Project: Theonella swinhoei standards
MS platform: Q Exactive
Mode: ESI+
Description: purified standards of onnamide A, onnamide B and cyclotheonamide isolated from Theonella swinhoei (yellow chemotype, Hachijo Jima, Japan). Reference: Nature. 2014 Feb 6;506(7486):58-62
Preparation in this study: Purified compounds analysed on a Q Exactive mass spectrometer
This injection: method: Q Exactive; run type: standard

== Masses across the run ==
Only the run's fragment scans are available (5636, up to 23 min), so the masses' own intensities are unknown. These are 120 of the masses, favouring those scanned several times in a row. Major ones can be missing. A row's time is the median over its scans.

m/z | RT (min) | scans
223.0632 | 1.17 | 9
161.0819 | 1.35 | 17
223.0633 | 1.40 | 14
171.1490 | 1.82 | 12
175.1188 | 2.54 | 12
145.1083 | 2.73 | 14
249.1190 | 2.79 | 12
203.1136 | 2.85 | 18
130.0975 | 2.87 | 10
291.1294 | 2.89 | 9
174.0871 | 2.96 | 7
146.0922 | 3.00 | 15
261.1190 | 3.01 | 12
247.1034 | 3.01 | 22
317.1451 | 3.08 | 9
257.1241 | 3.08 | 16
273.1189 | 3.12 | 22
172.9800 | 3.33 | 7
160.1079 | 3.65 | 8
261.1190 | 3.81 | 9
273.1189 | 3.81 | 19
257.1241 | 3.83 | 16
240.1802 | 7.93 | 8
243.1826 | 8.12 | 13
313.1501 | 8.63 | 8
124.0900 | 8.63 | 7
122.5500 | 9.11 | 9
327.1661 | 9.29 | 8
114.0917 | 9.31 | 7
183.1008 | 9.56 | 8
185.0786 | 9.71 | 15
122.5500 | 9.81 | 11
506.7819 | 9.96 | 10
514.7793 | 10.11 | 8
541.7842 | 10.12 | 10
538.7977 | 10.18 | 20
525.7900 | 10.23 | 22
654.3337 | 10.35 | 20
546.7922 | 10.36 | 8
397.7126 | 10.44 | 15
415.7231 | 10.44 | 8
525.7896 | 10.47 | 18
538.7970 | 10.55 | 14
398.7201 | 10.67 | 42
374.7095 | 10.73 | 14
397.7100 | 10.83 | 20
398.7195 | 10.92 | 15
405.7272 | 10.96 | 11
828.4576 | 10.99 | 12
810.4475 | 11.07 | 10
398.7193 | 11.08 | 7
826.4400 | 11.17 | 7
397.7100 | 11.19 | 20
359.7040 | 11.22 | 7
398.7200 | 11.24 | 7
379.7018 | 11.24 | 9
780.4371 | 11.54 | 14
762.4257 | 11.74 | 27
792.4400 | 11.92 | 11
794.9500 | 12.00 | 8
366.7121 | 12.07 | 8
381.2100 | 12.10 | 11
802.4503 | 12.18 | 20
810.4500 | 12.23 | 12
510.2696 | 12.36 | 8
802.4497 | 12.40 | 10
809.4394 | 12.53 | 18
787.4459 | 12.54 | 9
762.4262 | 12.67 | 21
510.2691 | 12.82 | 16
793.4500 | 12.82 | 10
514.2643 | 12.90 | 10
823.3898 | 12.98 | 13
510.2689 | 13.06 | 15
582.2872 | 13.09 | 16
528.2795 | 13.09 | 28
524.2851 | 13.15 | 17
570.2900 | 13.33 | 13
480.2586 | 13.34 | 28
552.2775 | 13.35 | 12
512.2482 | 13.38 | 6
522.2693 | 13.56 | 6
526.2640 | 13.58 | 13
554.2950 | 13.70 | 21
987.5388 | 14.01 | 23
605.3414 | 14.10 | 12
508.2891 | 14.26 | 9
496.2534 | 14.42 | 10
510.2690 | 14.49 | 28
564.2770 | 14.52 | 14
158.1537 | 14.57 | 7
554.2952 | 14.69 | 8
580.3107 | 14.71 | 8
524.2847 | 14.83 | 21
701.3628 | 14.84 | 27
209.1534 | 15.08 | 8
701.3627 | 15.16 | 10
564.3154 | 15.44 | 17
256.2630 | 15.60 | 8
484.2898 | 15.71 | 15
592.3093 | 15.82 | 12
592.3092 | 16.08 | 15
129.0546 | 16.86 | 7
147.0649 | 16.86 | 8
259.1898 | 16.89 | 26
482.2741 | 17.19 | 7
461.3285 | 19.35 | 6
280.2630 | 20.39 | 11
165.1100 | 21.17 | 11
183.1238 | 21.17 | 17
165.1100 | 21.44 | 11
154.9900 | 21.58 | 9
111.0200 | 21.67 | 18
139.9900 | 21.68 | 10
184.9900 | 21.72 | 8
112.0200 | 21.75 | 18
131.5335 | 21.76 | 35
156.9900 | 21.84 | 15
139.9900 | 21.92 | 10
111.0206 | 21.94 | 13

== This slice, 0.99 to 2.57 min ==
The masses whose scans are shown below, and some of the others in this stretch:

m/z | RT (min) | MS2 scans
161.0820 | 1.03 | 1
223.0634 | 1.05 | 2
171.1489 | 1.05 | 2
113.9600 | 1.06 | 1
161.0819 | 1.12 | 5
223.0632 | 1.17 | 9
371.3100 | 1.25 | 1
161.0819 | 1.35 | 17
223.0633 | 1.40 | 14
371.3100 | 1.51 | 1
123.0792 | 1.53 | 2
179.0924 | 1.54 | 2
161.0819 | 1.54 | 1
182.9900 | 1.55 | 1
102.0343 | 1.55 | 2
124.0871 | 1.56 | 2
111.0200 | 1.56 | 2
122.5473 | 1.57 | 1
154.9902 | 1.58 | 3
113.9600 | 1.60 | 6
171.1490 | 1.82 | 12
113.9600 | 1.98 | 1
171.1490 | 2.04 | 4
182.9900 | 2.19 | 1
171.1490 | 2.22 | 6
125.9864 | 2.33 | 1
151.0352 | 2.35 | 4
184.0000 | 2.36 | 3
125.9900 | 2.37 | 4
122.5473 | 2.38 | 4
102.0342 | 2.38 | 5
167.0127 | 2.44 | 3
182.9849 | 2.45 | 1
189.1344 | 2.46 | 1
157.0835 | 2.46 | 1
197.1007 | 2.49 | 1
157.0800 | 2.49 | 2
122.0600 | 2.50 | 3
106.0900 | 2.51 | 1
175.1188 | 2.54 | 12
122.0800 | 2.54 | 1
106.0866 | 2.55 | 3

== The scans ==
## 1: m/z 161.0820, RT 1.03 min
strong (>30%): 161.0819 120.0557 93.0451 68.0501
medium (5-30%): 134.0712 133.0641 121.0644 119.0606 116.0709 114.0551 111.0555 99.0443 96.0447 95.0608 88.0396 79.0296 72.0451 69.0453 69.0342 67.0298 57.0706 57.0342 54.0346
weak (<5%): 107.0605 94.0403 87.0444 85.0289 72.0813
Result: Ion formula C8H9N4+; adduct and structure open. (p = 1.00).
Peaks: 54.0346 C3H4N+; 67.0298 C3H3N2+ loss of C5H6N2; 68.0501 C4H6N+ loss of C4H3N3; 69.0453 C3H5N2+ loss of C5H4N2; 79.0296 C4H3N2+ loss of C4H6N2; 93.0451 C5H5N2+ loss of C3H4N2; 94.0403 C4H4N3+ loss of C4H5N; 95.0608 C5H7N2+ loss of C3H2N2; 107.0605 C6H7N2+ loss of C2H2N2; 119.0606 C7H7N2+ loss of CH2N2; 120.0557 C6H6N3+ loss of C2H3N; 121.0644 C6H7N3+•; 134.0712 C7H8N3+ loss of HCN; 161.0819 C8H9N4+ (precursor)

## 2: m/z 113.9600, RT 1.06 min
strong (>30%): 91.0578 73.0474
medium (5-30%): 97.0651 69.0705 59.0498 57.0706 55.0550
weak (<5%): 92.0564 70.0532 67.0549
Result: Not annotated.

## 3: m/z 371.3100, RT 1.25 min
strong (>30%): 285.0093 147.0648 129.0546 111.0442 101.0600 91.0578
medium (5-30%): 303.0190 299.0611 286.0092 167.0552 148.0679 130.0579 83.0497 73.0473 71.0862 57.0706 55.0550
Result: By mass alone: 111.0442 C6H7O2+, 101.0600 C5H9O2+, 83.0497 C5H7O+, 71.0862 C5H11+, 57.0706 C4H9+, 55.0550 C4H7+.

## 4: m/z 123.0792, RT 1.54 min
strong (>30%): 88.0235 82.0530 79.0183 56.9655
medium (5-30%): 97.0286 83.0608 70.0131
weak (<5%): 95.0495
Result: Ion formula probably C8H11O+. Much of the strong signal is not assigned to this ion.

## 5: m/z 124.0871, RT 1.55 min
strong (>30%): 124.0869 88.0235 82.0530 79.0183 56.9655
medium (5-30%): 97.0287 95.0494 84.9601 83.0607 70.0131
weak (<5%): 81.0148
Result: Ion formula probably C6H10N3+. May be an in-source fragment. Much of the strong signal is not assigned to this ion.

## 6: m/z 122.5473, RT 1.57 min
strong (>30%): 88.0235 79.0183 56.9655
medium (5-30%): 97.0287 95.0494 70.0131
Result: Not annotated.

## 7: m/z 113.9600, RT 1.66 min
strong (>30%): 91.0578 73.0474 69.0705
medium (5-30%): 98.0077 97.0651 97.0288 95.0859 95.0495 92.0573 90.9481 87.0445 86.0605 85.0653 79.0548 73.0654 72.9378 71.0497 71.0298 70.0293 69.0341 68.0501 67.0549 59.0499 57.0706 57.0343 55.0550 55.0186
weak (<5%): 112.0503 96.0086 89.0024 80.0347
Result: No confident match or formula.

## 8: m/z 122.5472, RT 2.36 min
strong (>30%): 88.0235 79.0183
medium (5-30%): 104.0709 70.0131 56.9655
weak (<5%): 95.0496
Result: Unassigned.

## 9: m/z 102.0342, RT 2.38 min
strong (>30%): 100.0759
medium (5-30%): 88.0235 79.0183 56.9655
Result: Not annotated.

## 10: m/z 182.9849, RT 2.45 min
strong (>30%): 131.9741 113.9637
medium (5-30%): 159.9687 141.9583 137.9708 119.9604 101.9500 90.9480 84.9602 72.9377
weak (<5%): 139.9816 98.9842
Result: Reads as inorganic or metal-containing ion. (p = 0.80)

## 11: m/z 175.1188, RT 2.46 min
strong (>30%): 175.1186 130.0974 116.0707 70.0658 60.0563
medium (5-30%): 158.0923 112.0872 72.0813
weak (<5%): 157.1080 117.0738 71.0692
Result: Arginine, C6H14N4O2, [M+H]+, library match (level 2). SMILES N=C(N)NCCCC(N)C(=O)O.
Peaks: 70.0658 C4H8N+; 72.0813 C4H10N+; 112.0872 C5H10N3+ loss of CH5NO2; 116.0707 C5H10NO2+ from *CCCC(N)C(=O)O; 130.0974 C5H12N3O+ loss of CH3NO; 157.1080 C6H13N4O+ loss of H2O; 158.0923 C6H12N3O2+ loss of NH3; 175.1186 C6H15N4O2+ (precursor)

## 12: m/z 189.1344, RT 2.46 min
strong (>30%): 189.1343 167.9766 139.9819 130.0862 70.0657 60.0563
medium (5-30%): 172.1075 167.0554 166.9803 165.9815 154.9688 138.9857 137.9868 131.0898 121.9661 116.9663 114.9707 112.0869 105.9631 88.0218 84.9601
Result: Ion C7H17N4O2+, likely [M+H]+ of C7H16N4O2; structure open.

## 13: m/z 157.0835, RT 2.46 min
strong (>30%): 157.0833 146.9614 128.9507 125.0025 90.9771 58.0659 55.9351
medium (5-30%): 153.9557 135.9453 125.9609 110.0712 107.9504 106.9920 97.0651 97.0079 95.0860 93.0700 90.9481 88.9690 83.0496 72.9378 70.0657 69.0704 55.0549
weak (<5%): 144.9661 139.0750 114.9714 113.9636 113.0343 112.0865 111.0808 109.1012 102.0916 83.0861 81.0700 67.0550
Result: By mass alone: 113.0343 C4H5N2O2+, 112.0865 C5H10N3+, 110.0712 C5H8N3+, 83.0496 C5H7O+.

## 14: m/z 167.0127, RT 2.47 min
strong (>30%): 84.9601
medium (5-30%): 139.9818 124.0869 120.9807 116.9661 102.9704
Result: Reads as inorganic or metal-containing ion. (p = 0.80)

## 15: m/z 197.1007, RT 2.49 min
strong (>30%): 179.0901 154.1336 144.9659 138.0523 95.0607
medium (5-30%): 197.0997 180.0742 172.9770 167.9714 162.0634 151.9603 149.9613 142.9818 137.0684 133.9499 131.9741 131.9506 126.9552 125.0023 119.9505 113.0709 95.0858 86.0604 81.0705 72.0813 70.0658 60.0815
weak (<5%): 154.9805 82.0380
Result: Elutes with scan 11, and together they fit one molecule, C6H14N4O2, as [M+H]+ there and [M+Na]+ here. So this ion is probably C6H14N4NaO2+.
Structure candidates for C6H14N4O2 [M+Na]+, most likely first: Arginine, NC(N)=NCCCC(N)C(=O)O 36%; 2-amino-5-(carbamoylamino)pentanamide, NC(=O)NCCCC(N)C(N)=O 3%; none of these 61%
Peaks: 60.0815 C3H10N+; 70.0658 C4H8N+; 72.0813 C4H10N+; 86.0604 C4H8NO+; 95.0607 C5H7N2+; 113.0709 C5H9N2O+ loss of CH5N2NaO; 137.0684 C5H10N2NaO+ loss of CH4N2O; 138.0523 C5H9NNaO2+ loss of CH5N3; 179.0901 C6H12N4NaO+ loss of H2O; 180.0742 C6H11N3NaO2+ loss of NH3; 197.0997 C6H14N4NaO2+ (precursor)

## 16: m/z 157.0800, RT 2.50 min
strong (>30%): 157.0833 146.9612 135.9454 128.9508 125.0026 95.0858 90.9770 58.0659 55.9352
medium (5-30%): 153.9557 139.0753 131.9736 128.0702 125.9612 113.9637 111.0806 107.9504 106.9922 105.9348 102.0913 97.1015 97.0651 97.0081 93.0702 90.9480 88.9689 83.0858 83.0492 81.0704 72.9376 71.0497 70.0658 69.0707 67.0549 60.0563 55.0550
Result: By mass alone: 97.1015 C7H13+, 95.0858 C7H11+, 93.0702 C7H9+, 83.0858 C6H11+, 81.0704 C6H9+, 70.0658 C4H8N+, 69.0707 C5H9+, 67.0549 C5H7+, 58.0659 C3H8N+, 55.0550 C4H7+.

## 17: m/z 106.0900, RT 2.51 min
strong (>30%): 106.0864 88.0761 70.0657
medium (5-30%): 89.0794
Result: No annotation.

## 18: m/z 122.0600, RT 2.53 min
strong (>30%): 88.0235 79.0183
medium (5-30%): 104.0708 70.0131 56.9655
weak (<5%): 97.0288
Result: Ion formula probably C7H8NO+. The call may need more than this one scan. Much of the strong signal is not assigned to this ion.

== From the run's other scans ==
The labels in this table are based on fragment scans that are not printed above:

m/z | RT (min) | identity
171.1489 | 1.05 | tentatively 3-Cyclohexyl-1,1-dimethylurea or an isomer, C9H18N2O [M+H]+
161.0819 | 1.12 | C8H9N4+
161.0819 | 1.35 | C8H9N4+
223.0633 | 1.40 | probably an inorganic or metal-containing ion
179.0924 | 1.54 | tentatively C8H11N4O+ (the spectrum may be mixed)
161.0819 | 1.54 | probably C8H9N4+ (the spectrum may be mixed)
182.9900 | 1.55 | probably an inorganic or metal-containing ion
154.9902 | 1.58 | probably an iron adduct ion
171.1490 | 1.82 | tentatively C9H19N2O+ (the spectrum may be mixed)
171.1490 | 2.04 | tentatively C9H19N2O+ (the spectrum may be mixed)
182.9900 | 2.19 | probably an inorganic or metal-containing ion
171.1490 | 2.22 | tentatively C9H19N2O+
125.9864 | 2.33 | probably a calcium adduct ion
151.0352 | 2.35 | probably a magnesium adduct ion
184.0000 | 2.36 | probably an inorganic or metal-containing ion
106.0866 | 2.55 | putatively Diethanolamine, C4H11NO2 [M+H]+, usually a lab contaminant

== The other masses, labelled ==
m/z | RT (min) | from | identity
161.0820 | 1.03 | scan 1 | C8H9N4+
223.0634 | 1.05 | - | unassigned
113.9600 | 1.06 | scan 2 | unassigned
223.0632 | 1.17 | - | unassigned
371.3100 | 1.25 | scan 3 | unassigned
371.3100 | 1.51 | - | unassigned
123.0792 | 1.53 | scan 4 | tentatively C8H11O+ (the spectrum may be mixed)
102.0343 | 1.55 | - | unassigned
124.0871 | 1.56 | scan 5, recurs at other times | tentatively C6H10N3+ (the spectrum may be mixed) (perhaps background, or a peak's tail)
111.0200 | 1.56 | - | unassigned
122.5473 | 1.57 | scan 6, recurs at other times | unassigned (perhaps background, or a peak's tail)
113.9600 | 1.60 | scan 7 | unassigned
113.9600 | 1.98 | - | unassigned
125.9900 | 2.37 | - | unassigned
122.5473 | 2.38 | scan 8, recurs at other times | unassigned (perhaps background, or a peak's tail)
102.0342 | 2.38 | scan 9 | unassigned
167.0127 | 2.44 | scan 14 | probably an inorganic or metal-containing ion
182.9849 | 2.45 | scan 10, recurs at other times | probably an inorganic or metal-containing ion (perhaps background, or a peak's tail)
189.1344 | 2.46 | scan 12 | probably C7H16N4O2 [M+H]+
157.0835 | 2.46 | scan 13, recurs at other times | unassigned (perhaps background, or a peak's tail)
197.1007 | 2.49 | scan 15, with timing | probably [M+Na]+ of the molecule that gives 175.1188 (putatively Arginine)
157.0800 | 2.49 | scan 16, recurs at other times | unassigned (perhaps background, or a peak's tail)
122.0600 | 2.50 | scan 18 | tentatively C7H8NO+ (the spectrum may be mixed)
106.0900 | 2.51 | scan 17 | unassigned
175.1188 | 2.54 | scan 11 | putatively Arginine, C6H14N4O2 [M+H]+
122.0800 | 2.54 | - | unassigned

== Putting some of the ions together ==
- At 2.54 min, 2 masses probably come from one molecule, putatively Arginine (C6H14N4O2): 175.1188 [M+H]+ and 197.1007 [M+Na]+.